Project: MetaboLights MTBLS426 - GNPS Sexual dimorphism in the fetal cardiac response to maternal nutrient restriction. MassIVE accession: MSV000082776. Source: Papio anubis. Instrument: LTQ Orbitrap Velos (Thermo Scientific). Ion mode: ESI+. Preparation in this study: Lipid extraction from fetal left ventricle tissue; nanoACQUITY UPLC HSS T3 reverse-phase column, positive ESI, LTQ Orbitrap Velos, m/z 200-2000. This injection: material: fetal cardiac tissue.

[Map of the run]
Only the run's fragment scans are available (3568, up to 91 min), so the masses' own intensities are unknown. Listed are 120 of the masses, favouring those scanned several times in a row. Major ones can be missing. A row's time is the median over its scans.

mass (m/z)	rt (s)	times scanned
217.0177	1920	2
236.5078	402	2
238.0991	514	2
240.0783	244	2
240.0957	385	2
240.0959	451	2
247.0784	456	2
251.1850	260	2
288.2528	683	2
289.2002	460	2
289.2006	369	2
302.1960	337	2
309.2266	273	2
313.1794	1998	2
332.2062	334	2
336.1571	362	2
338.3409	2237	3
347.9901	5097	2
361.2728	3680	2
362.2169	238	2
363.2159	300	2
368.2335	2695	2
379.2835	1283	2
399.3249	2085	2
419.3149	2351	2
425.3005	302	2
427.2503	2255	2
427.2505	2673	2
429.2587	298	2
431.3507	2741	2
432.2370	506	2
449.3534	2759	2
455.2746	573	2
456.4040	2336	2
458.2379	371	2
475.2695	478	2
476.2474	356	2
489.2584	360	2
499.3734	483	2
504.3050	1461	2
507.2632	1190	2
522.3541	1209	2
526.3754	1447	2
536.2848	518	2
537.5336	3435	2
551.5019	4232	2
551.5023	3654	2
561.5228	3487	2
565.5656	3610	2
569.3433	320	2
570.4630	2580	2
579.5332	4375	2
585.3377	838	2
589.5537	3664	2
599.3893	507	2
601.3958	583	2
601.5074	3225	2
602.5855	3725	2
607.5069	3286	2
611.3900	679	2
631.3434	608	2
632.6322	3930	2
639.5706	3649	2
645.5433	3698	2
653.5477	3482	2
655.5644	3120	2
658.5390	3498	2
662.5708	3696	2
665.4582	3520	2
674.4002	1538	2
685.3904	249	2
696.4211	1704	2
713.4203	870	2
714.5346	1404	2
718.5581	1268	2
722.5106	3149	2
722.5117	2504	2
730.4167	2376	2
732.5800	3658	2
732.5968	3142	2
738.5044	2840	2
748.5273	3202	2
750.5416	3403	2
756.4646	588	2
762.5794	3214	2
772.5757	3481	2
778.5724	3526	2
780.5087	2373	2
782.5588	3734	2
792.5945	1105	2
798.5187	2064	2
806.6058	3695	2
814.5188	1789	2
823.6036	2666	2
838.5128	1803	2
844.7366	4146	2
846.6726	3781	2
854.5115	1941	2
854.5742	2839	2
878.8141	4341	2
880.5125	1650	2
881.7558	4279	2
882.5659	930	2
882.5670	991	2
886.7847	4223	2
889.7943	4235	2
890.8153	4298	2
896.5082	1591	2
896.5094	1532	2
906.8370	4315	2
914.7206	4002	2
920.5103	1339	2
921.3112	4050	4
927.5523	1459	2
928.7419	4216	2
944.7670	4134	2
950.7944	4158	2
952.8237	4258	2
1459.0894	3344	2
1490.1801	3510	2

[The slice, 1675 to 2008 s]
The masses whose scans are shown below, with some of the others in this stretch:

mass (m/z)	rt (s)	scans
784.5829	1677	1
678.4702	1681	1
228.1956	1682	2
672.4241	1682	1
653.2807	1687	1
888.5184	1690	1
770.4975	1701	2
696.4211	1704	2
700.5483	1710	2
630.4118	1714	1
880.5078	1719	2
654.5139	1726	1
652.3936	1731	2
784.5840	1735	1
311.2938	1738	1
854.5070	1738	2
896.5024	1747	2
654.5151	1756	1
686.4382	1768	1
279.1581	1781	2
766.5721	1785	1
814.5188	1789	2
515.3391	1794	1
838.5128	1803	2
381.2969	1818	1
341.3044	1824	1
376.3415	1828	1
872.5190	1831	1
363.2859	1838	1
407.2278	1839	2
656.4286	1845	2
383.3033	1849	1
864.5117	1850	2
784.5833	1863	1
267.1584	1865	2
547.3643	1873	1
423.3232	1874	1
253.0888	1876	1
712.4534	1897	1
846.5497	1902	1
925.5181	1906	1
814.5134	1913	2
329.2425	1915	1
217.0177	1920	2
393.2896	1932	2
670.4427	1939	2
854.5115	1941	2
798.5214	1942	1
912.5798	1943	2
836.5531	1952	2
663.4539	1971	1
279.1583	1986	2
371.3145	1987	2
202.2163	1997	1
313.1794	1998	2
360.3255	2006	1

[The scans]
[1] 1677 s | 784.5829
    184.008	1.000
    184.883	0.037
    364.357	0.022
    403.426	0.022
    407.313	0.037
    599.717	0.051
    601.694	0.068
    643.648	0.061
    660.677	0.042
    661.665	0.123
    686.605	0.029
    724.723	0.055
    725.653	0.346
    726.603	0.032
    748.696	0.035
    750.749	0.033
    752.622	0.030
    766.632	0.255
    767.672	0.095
Best ion formula, uncertain: C44H83NO8P+.

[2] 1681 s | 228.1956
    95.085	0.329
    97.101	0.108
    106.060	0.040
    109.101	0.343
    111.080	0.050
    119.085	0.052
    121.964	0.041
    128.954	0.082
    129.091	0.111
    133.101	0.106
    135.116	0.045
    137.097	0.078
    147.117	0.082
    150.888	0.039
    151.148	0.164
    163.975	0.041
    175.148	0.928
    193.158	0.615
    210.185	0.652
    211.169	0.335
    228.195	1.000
Ion C13H26NO2+, likely [M+H]+ of C13H25NO2; structure open. Estimated probability 0.95. Class: Fatty Acyls.
Ranked candidates for C13H25NO2 [M+H]+: 13-aminotridec-8-enoic acid, NCCCCC=CCCCCCCC(=O)O: 0.32; not listed: 0.68
Fragment ions: 95.085 = C7H11+; 97.101 = C7H13+; 109.101 = C8H13+; 111.080 = C7H11O+; 119.085 = C9H11+; 129.091 = C7H13O2+ (loss of C6H13N); 133.101 = C10H13+; 135.116 = C10H15+; 147.117 = C11H15+; 151.148 = C11H19+ (loss of C2H7NO2); 175.148 = C13H19+ (loss of 2 H2O + NH3); 193.158 = C13H21O+ (loss of H2O + NH3); 210.185 = C13H24NO+ (loss of H2O); 211.169 = C13H23O2+ (loss of NH3); 228.195 = precursor

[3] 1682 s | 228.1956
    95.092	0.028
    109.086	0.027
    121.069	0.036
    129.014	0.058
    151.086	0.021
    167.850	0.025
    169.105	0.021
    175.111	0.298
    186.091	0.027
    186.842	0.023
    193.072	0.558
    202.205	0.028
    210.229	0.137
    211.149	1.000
Best ion formula, uncertain: C13H26NO2+. Much of the strong signal is not assigned to this ion.

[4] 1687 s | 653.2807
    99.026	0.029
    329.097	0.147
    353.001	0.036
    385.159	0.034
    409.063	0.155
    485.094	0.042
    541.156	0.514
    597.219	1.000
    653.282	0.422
Level 4: C36H39F3N2O6 | [M+H]+.
Fragment ions: 485.094 = C24H16F3N2O6+; 541.156 = C28H24F3N2O6+; 597.219 = C32H32F3N2O6+ (loss of C4H8); 653.282 = precursor

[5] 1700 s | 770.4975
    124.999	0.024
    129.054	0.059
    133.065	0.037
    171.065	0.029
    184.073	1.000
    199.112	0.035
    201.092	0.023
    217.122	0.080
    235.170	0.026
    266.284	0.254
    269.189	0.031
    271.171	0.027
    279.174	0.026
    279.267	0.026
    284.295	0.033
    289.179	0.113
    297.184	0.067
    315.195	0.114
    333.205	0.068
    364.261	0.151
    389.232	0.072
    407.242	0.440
Best ion formula, uncertain: C41H73NO10P+. Estimated probability 0.77.
Fragment ions: 129.054 = C6H9O3+; 184.073 = C5H15NO4P+; 217.122 = C14H17O2+; 266.284 = C18H36N+; 289.179 = C18H25O3+; 297.184 = C20H25O2+; 315.195 = C20H27O3+; 333.205 = C20H29O4+; 364.261 = C18H39NO4P+; 389.232 = C23H33O5+; 407.242 = C23H35O6+

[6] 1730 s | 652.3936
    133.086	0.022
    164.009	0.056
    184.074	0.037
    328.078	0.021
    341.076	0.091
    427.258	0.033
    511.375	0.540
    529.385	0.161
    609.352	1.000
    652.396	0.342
Ion C33H60NNaO8P+, likely [M+Na]+ of C33H60NO8P; structure open. Estimated probability 0.99. Class: Glycerophospholipids.
Fragment ions: 164.009 = C2H8NNaO4P+; 341.076 = C13H19NaO7P+; 511.375 = C31H52NaO4+; 609.352 = C31H55NaO8P+ (loss of C2H5N); 652.396 = precursor

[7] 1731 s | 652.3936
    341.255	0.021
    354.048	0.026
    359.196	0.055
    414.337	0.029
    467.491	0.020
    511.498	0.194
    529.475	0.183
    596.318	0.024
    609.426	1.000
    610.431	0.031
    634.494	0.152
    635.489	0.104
Ion formula C33H60NNaO8P+; adduct and structure open. A better scan would help confirm this.

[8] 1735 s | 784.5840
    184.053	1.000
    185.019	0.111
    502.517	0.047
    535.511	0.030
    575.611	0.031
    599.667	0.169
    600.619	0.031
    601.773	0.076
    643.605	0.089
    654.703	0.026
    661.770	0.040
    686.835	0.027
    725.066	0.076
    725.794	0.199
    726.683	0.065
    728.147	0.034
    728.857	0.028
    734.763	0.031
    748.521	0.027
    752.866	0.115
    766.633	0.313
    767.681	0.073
Best ion formula, uncertain: C44H83NO8P+.

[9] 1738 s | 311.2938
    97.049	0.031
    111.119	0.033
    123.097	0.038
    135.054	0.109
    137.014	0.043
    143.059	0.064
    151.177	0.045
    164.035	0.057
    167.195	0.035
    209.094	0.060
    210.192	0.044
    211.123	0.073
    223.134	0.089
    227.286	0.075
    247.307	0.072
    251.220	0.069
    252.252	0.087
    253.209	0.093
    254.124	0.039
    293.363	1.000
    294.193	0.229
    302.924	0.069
Best ion formula, uncertain: C20H39O2+. Much of the strong signal is not assigned to this ion.

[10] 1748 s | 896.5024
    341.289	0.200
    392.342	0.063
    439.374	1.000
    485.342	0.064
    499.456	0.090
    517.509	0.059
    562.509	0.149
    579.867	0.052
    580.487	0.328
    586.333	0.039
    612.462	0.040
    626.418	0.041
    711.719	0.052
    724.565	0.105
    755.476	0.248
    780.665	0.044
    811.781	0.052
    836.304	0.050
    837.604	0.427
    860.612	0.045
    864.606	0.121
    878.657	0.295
Best ion formula, uncertain: C48H76NNaO11P+. Estimated probability 0.53.
Fragment ions: 439.374 = C25H52NaO4+

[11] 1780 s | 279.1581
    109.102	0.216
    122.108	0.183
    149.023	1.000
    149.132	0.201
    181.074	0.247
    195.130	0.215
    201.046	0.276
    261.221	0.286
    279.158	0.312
Ion C16H23O4+, likely [M+H]+ of C16H22O4; structure open. Estimated probability 0.93. Class: Benzene and substituted derivatives.
Ranked candidates for C16H22O4 [M+H]+: Dibutyl phthalate, CCCCOC(=O)c1ccccc1C(=O)OCCCC: 0.28; Octyl hydrogen phthalate, CCCCCCCCOC(=O)c1ccccc1C(=O)O: 0.07; Diisobutyl phthalate, CC(C)COC(=O)c1ccccc1C(=O)OCC(C)C: 0.06; MEHP, CCCCC(CC)COC(=O)c1ccccc1C(=O)O: 0.04; not listed: 0.55
Fragment ions: 109.102 = C8H13+; 149.023 = C8H5O3+; 149.132 = C11H17+; 279.158 = precursor

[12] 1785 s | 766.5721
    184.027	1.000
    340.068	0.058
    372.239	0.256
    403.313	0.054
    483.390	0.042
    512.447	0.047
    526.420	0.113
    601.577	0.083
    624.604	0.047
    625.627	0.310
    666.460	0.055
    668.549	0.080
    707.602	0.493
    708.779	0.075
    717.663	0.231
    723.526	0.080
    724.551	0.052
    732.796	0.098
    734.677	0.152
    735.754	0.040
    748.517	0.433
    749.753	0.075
A weak lead: PC 36:3, C44H82NO8P, [M+H-H2O]+.

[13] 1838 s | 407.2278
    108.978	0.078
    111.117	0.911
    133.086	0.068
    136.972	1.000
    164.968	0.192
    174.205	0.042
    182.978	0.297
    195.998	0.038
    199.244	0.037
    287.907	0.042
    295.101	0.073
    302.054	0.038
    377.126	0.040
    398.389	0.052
Ion C20H39O4S2+, likely [M+H]+ of C20H38O4S2; structure open. Estimated probability 0.96.
Ranked candidates for C20H38O4S2 [M+H]+: CCCCC(CC)COC(=O)CSSCC(=O)OCC(CC)CCCC: 0.26; CC(C)CCCCCOC(=O)CSSCC(=O)OCCCCCC(C)C: 0.12; octyl 2-[(2-octoxy-2-oxoethyl)disulfanyl]acetate, CCCCCCCCOC(=O)CSSCC(=O)OCCCCCCCC: 0.06; not listed: 0.56
Fragment ions: 108.978 = C2H5OS2+; 111.117 = C8H15+; 136.972 = C3H5O2S2+; 164.968 = C4H5O3S2+; 182.978 = C4H7O4S2+

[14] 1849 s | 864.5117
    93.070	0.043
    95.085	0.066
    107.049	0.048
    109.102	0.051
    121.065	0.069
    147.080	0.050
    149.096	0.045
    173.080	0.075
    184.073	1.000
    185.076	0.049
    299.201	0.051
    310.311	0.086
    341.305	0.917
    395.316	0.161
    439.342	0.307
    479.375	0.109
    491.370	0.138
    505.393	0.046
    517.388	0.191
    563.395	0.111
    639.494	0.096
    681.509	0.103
Small ions: 121.065 C8H9O+, 109.102 C8H13+, 95.085 C7H11+.

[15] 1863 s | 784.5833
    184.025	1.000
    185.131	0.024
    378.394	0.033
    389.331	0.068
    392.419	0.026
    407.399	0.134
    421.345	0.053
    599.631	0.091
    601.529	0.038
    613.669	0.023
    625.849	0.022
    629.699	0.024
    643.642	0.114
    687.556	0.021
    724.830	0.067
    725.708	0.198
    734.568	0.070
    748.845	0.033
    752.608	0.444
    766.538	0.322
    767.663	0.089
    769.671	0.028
Best ion formula, uncertain: C44H83NO8P+.

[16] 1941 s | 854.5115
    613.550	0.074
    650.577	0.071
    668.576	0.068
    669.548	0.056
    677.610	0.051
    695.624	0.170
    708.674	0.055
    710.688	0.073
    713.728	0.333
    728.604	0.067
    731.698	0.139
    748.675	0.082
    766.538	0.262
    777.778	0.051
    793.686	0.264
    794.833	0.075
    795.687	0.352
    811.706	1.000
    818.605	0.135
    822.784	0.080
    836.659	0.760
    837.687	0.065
Best ion formula, uncertain: C43H78NNaO12P+. This ion alone may not settle the call. Much of the strong signal is not assigned to this ion.

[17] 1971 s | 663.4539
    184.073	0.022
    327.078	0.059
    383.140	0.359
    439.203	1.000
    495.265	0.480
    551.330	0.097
[M+H]+ of C42H63O4P; probably Tris(2,4-di-tert-butylphenyl)phosphate, CC(C)(C)c1ccc(OP(=O)(Oc2ccc(C(C)(C)C)cc2C(C)(C)C)Oc2ccc(C(C)(C)C)cc2C(C)(C)C)c(C(C)(C)C)c1 or a near isomer. Estimated probability 0.83.
Ranked candidates for C42H63O4P [M+H]+: Tris(2,4-di-tert-butylphenyl)phosphate, CC(C)(C)c1ccc(OP(=O)(Oc2ccc(C(C)(C)C)cc2C(C)(C)C)Oc2ccc(C(C)(C)C)cc2C(C)(C)C)c(C(C)(C)C)c1: 0.43; tris(3,5-ditert-butylphenyl) phosphate, CC(C)(C)c1cc(OP(=O)(Oc2cc(C(C)(C)C)cc(C(C)(C)C)c2)Oc2cc(C(C)(C)C)cc(C(C)(C)C)c2)cc(C(C)(C)C)c1: 0.03; not listed: 0.54
Fragment ions: 327.078 = C18H16O4P+; 383.140 = C22H24O4P+; 439.203 = C26H32O4P+; 495.265 = C30H40O4P+; 551.330 = C34H48O4P+

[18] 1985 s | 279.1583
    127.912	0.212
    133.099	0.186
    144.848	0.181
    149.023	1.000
Ion C16H23O4+, likely [M+H]+ of C16H22O4; structure open. Estimated probability 0.90.
Fragment ions: 149.023 = C8H5O3+

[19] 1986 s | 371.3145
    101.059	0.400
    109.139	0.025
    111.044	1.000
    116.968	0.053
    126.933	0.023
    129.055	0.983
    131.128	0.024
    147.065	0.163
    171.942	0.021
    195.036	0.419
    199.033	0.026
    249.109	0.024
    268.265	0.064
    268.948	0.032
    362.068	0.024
Likely Di(2-ethylhexyl) adipate, CCCCC(CC)COC(=O)CCCCC(=O)OCC(CC)CCCC (C22H42O4, [M+H]+). Estimated probability 0.77. Class: Fatty Acyls.
Ranked candidates for C22H42O4 [M+H]+: Di(2-ethylhexyl) adipate, CCCCC(CC)COC(=O)CCCCC(=O)OCC(CC)CCCC: 0.77; Dioctyl adipate, CCCCCCCCOC(=O)CCCCC(=O)OCCCCCCCC: 0.05; not listed: 0.18
Fragment ions: 101.059 = C5H9O2+; 111.044 = C6H7O2+; 129.055 = C6H9O3+; 147.065 = C6H11O4+

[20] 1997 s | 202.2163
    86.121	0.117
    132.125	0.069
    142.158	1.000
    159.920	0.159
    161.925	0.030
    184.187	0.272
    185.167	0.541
Ion C12H28NO+, likely [M+H]+ of C12H27NO; structure open. Much of the strong signal is not assigned to this ion.

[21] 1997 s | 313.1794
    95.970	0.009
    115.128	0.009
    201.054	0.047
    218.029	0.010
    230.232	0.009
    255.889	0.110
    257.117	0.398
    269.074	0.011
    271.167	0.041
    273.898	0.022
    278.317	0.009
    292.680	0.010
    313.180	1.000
Ion formula C20H25O3+; adduct and structure open. Estimated probability 0.99.
Fragment ions: 201.054 = C12H9O3+; 257.117 = C16H17O3+ (loss of C4H8); 313.180 = precursor

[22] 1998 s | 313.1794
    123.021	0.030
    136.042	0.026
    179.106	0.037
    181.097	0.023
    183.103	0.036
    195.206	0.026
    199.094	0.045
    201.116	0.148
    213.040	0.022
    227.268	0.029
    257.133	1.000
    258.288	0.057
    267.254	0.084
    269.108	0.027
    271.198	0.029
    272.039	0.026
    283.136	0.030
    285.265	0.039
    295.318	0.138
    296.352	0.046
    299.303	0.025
Ion formula C20H25O3+; adduct and structure open. A better scan would help confirm this.

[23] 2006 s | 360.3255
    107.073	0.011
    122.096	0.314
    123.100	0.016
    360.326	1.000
Ion C24H42NO+, likely [M+H]+ of C24H41NO; structure open. Estimated probability 0.82.
Ranked candidates for C24H41NO [M+H]+: N-(2,6-dimethylphenyl)hexadecanamide, CCCCCCCCCCCCCCCC(=O)Nc1c(C)cccc1C: 0.35; N-(4-ethylphenyl)hexadecanamide, CCCCCCCCCCCCCCCC(=O)Nc1ccc(CC)cc1: 0.07; C16 0 N-Acyl 2-phenylethylamine, CCCCCCCCCCCCCCCC(=O)NCCc1ccccc1: 0.05; N-(2,4-dimethylphenyl)hexadecanamide, CCCCCCCCCCCCCCCC(=O)Nc1ccc(C)cc1C: 0.04; not listed: 0.49
Fragment ions: 122.096 = C8H12N+; 360.326 = precursor

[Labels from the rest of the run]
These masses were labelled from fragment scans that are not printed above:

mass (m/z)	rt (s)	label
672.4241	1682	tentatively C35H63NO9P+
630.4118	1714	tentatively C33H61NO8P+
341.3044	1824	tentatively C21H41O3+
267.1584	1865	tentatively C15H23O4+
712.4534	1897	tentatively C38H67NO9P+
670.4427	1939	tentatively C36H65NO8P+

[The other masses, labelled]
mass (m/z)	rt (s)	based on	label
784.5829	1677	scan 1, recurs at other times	tentatively C44H83NO8P+ (perhaps background, or a peak's tail)
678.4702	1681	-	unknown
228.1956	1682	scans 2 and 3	probably C13H25NO2 [M+H]+
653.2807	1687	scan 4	probably C36H39F3N2O6 [M+H]+
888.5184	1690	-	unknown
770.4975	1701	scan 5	tentatively C41H73NO10P+
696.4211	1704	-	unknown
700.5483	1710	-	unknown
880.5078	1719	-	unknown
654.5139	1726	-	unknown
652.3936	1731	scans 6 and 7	probably C33H60NO8P [M+Na]+
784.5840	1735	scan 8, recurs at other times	tentatively C44H83NO8P+ (perhaps background, or a peak's tail)
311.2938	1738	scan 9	tentatively C20H39O2+ (the spectrum may be mixed)
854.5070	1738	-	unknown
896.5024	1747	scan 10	tentatively C48H76NNaO11P+
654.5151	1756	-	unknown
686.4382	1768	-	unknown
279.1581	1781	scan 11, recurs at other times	probably C16H22O4 [M+H]+ (perhaps background, or a peak's tail)
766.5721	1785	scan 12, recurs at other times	tentatively PC 36:3, C44H82NO8P [M+H-H2O]+ (perhaps background, or a peak's tail)
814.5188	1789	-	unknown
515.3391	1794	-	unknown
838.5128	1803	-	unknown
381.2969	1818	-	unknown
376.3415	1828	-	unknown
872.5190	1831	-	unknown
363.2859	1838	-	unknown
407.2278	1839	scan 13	probably C20H38O4S2 [M+H]+
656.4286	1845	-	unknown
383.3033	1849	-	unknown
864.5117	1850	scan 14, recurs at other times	unknown (perhaps background, or a peak's tail)
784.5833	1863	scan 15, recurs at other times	tentatively C44H83NO8P+ (perhaps background, or a peak's tail)
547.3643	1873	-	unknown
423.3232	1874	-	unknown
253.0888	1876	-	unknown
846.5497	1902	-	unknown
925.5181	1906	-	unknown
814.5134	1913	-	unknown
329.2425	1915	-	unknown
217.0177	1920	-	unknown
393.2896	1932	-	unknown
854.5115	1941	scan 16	tentatively C43H78NNaO12P+ (the spectrum may be mixed)
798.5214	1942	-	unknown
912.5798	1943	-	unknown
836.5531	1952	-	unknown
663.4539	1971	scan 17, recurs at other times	likely Tris(2,4-di-tert-butylphenyl)phosphate or an isomer, C42H63O4P [M+H]+, usually a lab contaminant (perhaps background, or a peak's tail)
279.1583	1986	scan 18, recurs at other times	probably C16H22O4 [M+H]+ (perhaps background, or a peak's tail)
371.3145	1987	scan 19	likely Di(2-ethylhexyl) adipate, C22H42O4 [M+H]+, usually a lab contaminant
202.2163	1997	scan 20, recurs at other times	probably C12H27NO [M+H]+ (the spectrum may be mixed) (perhaps background, or a peak's tail)
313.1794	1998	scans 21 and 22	C20H25O3+
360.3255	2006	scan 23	probably C24H41NO [M+H]+